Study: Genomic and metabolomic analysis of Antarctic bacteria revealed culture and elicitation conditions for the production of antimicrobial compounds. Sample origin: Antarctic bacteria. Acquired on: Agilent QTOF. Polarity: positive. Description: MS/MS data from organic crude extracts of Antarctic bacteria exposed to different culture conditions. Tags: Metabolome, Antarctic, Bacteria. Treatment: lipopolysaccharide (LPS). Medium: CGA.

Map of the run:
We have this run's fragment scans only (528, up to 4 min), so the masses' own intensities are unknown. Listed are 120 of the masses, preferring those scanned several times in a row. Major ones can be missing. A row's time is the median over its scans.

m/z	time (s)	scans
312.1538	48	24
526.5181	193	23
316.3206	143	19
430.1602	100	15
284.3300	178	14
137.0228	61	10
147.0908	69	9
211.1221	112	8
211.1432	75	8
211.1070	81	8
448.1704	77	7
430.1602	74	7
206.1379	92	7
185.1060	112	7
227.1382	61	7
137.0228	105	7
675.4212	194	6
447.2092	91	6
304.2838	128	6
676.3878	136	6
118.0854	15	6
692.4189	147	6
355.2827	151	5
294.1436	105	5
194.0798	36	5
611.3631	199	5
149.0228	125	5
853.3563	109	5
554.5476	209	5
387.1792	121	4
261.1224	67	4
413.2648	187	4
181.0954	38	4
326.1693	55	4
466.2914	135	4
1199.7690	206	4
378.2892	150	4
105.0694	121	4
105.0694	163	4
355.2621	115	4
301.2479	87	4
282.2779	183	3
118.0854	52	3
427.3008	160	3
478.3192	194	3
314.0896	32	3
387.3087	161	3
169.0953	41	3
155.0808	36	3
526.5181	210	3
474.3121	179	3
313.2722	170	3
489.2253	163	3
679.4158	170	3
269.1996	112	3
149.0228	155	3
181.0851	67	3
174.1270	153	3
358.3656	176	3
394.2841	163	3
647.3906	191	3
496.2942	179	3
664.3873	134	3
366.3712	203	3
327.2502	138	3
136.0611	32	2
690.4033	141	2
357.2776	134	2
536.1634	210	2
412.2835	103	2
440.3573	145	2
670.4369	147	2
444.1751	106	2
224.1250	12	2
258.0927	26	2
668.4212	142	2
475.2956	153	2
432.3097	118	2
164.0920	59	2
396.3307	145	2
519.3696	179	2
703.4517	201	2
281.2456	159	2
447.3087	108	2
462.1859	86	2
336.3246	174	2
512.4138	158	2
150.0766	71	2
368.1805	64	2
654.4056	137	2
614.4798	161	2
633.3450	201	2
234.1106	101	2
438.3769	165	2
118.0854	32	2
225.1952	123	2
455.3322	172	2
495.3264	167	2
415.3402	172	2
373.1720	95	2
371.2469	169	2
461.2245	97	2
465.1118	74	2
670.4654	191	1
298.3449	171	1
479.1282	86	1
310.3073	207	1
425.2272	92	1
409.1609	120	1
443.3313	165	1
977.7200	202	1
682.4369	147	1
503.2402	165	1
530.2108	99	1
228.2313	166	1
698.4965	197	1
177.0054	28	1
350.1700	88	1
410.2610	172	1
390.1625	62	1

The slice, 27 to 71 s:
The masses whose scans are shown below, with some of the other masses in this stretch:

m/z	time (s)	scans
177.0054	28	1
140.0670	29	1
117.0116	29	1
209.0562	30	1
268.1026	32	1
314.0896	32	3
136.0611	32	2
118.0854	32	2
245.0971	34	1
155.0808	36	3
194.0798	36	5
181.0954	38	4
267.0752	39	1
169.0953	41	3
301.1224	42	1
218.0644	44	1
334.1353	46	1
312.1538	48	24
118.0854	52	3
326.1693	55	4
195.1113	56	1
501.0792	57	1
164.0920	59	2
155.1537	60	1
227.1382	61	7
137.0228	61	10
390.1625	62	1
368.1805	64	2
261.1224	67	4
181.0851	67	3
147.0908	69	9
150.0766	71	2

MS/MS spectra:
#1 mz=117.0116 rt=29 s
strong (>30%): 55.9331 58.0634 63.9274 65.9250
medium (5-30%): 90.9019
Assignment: Likely inorganic or metal-containing ion.

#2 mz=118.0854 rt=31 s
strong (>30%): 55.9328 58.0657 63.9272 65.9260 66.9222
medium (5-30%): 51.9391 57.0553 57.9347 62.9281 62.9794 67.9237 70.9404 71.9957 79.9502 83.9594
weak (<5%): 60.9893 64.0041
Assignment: Ion formula C5H12NO2+; adduct and structure open. A better scan would help confirm this. Some main peaks are unassigned, so the spectrum may be mixed.

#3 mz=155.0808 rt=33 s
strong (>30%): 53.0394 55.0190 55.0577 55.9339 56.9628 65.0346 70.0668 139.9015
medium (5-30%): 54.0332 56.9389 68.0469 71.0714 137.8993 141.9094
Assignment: C7H11N2O2+; most likely C7H10N2O2 as [M+H]+. No structure assigned. Some main peaks are unassigned, so the spectrum may be mixed.

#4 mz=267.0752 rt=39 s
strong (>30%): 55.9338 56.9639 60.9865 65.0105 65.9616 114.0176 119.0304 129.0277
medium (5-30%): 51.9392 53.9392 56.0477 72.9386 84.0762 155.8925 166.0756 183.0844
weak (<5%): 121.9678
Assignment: Tentative composition C15H11N2O3+. A better scan would help confirm this. Some main peaks are unassigned, so the spectrum may be mixed.

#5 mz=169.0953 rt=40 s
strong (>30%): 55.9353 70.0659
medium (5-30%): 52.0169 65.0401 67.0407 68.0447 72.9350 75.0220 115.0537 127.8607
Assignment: Ion formula C8H13N2O2+; adduct and structure open. A better scan would help confirm this.

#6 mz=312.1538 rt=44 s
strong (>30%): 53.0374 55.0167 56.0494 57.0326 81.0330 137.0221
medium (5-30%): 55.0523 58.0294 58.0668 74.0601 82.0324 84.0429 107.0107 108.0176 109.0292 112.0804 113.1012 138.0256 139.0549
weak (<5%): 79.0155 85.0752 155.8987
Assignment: By mass alone: 108.0176 C4H2N3O+, 74.0601 C3H8NO+, 58.0294 C2H4NO+, 57.0326 C3H5O+, 56.0494 C3H6N+, 55.0167 C3H3O+. Candidate ion formulas, none certain: C14H22N3O5+, score 0.37.

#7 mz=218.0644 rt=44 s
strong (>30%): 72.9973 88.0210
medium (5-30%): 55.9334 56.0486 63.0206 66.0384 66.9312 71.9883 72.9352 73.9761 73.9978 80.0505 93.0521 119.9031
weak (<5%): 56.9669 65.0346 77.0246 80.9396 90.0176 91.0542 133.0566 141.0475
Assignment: By mass alone: 80.0505 C5H6N+, 56.0486 C3H6N+. Candidate ion formulas, none certain: C12H12NOS+, score 0.18.

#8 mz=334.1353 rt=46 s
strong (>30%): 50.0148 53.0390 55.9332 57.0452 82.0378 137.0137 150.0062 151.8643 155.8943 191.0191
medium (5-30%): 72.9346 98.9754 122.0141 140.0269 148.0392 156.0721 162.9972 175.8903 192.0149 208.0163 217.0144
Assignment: By mass alone: 57.0452 C2H5N2+, 53.0390 C4H5+.

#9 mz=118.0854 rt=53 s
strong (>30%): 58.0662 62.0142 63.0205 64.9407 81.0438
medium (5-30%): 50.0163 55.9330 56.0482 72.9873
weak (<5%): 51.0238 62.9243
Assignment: Tentative composition C5H12NO2+.

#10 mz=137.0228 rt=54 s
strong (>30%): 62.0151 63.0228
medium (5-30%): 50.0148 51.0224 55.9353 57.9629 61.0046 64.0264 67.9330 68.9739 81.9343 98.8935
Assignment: C7H5O3+; most likely C7H4O3 as [M+H]+. No structure assigned. A better scan would help confirm this.
Peak formulas, by exact mass: m/z 51.0224 C4H3+ loss of C3H2O3; m/z 63.0228 C5H3+ loss of C2H2O3
Ranked candidates for C7H4O3 [M+H]+: 2,3-dihydroxybicyclo[4.1.0]hepta-1(6),2,4-trien-7-one, O=c1c2ccc(O)c(O)c12 (8%); O=C1Oc2cccc(O)c21 (in silico) (6%); 1,2-benzodioxol-3-one, O=c1ooc2ccccc12 (5%); 2,5-dihydroxybicyclo[4.1.0]hepta-1,3,5-trien-7-one, O=c1c2c(O)ccc(O)c12 (5%); other (76%)

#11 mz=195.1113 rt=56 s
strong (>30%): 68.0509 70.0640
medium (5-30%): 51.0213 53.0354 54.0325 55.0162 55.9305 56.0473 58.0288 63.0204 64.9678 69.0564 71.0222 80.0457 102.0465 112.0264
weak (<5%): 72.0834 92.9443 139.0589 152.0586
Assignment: [M+H]+ of C10H14N2O2; a weak lead is O=C1C2CCCN2C(=O)C2CCCN12 or something close to it.
Peak formulas, by exact mass: m/z 51.0213 C4H3+; m/z 54.0325 C3H4N+; m/z 55.0162 C3H3O+; m/z 58.0288 C2H4NO+; m/z 68.0509 C4H6N+; m/z 70.0640 C4H8N+; m/z 71.0222 C2H3N2O+

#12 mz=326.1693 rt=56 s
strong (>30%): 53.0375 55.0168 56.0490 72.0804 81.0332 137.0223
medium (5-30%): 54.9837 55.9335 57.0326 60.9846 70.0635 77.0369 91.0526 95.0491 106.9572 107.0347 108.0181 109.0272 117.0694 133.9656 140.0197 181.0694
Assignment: By mass alone: 72.0804 C4H10N+, 70.0635 C4H8N+, 57.0326 C3H5O+, 56.0490 C3H6N+, 55.0168 C3H3O+. Candidate ion formulas, none certain: C15H24N3O5+, score 0.34.

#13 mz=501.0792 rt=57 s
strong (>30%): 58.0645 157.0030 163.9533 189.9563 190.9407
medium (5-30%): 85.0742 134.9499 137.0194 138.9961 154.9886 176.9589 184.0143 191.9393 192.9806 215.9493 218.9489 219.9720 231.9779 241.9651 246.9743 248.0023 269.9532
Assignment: By mass alone: 85.0742 C4H9N2+, 58.0645 C3H8N+.

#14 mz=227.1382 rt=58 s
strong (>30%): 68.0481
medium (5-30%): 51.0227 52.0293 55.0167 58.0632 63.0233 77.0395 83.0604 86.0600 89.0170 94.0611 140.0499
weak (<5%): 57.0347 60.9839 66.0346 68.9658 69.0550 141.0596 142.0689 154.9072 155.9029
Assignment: C11H19N2O3+; most likely C11H18N2O3 as [M+H]+. No structure assigned. Likely class: Carboxylic acids and derivatives.
Peak formulas, by exact mass: m/z 51.0227 C4H3+; m/z 55.0167 C3H3O+; m/z 63.0233 C5H3+; m/z 68.0481 C4H6N+; m/z 77.0395 C6H5+; m/z 83.0604 C4H7N2+; m/z 86.0600 C4H8NO+

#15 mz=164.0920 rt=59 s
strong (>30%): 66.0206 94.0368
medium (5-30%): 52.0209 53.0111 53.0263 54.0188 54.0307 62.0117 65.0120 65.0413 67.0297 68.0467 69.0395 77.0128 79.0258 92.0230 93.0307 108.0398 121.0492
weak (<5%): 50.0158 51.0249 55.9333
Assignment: [M+H]+ of C7H9N5; best candidate, uncertain: 6-dimethylaminopurine, CN(C)c1ncnc2nc[nH]c12. A better scan would help confirm this.
Peak formulas, by exact mass: m/z 65.0120 C3HN2+ loss of C4H9N3; m/z 67.0297 C3H3N2+ loss of C4H7N3; m/z 77.0128 C4HN2+ loss of C3H9N3; m/z 92.0230 C4H2N3+ loss of C3H8N2; m/z 121.0492 C5H5N4+ loss of C2H5N
Ranked candidates for C7H9N5 [M+H]+: 6-dimethylaminopurine, CN(C)c1ncnc2nc[nH]c12 (51%); N,N-dimethylpurin-4-amine, CN(C)C12N=CN=CC1=NC=N2 (4%); other (45%)

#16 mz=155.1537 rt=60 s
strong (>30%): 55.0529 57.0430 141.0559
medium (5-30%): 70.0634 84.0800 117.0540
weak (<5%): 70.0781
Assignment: C9H19N2+; most likely C9H18N2 as [M+H]+. No structure assigned.
Peak formulas, by exact mass: m/z 55.0529 C4H7+; m/z 57.0430 C2H5N2+ loss of C7H14; m/z 70.0634 C4H8N+ loss of C5H11N; m/z 84.0800 C5H10N+ loss of C4H9N
Ranked candidates for C9H18N2 [M+H]+: 1-(cyclopropylmethyl)piperidin-4-amine, NC1CCN(CC2CC2)CC1 (11%); other (89%)

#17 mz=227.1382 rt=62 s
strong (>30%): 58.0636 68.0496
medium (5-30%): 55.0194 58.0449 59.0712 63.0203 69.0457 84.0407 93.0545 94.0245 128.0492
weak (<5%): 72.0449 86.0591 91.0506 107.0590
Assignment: [M+H]+ of C11H18N2O3; a weak lead is cyclo(L-Leu-L-4-Hyp), CC(C)CC1NC(=O)C2CC(O)CN2C1=O or something close to it. Likely class: Carboxylic acids and derivatives.
Peak formulas, by exact mass: m/z 58.0636 C3H8N+; m/z 68.0496 C4H6N+; m/z 69.0457 C3H5N2+; m/z 86.0591 C4H8NO+; m/z 93.0545 C3H9O3+; m/z 128.0492 C9H6N+
Ranked candidates for C11H18N2O3 [M+H]+: cyclo(L-Leu-L-4-Hyp), CC(C)CC1NC(=O)C2CC(O)CN2C1=O (22%); CC(C)CC1NC(=O)C2C(O)CCN2C1=O (6%); CCC(C)C1NC(=O)C2CC(O)CN2C1=O (4%); CCC(C)C1NC(=O)C2C(O)CCN2C1=O (4%); other (64%)

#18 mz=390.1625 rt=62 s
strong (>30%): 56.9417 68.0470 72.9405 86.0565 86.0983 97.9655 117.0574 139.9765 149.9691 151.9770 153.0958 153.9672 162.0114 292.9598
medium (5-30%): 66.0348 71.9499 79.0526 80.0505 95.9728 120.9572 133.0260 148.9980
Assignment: Tentative composition C17H25N3NaO6+. This ion alone may not settle the call. Some main peaks are unassigned, so the spectrum may be mixed.

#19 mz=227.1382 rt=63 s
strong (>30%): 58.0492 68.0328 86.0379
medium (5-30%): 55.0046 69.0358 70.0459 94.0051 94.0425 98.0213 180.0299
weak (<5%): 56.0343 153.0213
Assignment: Tentative composition C11H19N2O3+. A better scan would help confirm this.

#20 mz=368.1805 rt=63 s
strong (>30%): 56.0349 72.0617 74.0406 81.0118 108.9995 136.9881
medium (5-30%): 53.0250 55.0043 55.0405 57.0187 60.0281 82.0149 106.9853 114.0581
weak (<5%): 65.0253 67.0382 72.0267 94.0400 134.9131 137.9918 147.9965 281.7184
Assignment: Tentative composition C17H26N3O6+. A better scan would help confirm this. Some main peaks are unassigned, so the spectrum may be mixed.

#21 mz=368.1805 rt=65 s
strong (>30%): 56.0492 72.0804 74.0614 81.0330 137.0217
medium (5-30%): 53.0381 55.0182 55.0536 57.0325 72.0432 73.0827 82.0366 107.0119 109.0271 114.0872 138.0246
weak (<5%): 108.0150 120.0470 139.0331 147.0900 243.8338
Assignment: C17H26N3O6+; most likely C17H25N3O6 as [M+H]+. No structure assigned.
Peak formulas, by exact mass: m/z 53.0381 C4H5+; m/z 55.0182 C3H3O+; m/z 55.0536 C4H7+; m/z 56.0492 C3H6N+; m/z 57.0325 C3H5O+; m/z 72.0432 C3H6NO+; m/z 72.0804 C4H10N+; m/z 74.0614 C3H8NO+; m/z 81.0330 C5H5O+; m/z 109.0271 C6H5O2+

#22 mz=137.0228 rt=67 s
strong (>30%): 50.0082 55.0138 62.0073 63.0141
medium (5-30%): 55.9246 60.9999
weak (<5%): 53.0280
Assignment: Ion formula C7H5O3+; adduct and structure open. A better scan would help confirm this. Some main peaks are unassigned, so the spectrum may be mixed.

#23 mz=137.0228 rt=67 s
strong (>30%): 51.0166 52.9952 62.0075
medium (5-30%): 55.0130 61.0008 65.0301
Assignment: Tentative composition C7H5O3+. A better scan would help confirm this. Some main peaks are unassigned, so the spectrum may be mixed.

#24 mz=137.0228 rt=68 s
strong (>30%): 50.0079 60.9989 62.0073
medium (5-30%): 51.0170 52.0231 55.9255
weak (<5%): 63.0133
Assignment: Ion formula C7H5O3+; adduct and structure open. A better scan would help confirm this. Some main peaks are unassigned, so the spectrum may be mixed.

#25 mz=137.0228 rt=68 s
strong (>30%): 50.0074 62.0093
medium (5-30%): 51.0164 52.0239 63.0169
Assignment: Tentative composition C7H5O3+. This ion alone may not settle the call. Some main peaks are unassigned, so the spectrum may be mixed.

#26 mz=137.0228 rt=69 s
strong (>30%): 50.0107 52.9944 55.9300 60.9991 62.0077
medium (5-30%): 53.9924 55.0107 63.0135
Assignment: Ion formula C7H5O3+; adduct and structure open. A better scan would help confirm this. Some main peaks are unassigned, so the spectrum may be mixed.

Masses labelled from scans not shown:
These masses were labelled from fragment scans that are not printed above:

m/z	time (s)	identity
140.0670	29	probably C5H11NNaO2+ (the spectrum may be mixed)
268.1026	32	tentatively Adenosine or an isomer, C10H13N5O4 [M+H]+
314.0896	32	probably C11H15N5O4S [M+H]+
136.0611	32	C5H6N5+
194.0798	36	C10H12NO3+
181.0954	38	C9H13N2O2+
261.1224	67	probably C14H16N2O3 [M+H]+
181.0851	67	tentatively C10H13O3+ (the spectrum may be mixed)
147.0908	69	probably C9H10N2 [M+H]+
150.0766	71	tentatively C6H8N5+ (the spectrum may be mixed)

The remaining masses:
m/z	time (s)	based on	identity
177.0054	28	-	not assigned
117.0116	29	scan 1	probably an inorganic or metal-containing ion
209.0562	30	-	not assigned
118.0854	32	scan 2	probably C5H12NO2+ (the spectrum may be mixed)
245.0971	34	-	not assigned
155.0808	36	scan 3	probably C7H10N2O2 [M+H]+ (the spectrum may be mixed)
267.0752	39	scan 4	tentatively C15H11N2O3+ (the spectrum may be mixed)
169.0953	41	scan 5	probably C8H13N2O2+
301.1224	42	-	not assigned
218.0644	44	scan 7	not assigned
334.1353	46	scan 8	not assigned
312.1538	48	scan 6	not assigned
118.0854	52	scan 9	tentatively C5H12NO2+
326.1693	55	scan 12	not assigned
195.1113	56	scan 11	tentatively O=C1C2CCCN2C(=O)C2CCCN12 or an isomer, C10H14N2O2 [M+H]+
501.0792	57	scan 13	not assigned
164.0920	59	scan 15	tentatively 6-dimethylaminopurine, C7H9N5 [M+H]+
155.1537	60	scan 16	probably C9H18N2 [M+H]+
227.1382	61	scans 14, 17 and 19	tentatively cyclo(L-Leu-L-4-Hyp) or an isomer, C11H18N2O3 [M+H]+
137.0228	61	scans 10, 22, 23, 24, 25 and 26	probably C7H4O3 [M+H]+
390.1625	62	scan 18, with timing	probably [M+Na]+ of the molecule that gives 368.1805 (C17H25N3O6)
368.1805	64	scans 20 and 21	probably C17H25N3O6 [M+H]+

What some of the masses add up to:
- At 64 s, 2 masses probably come from one molecule, C17H25N3O6: 368.1805 [M+H]+ and 390.1625 [M+Na]+.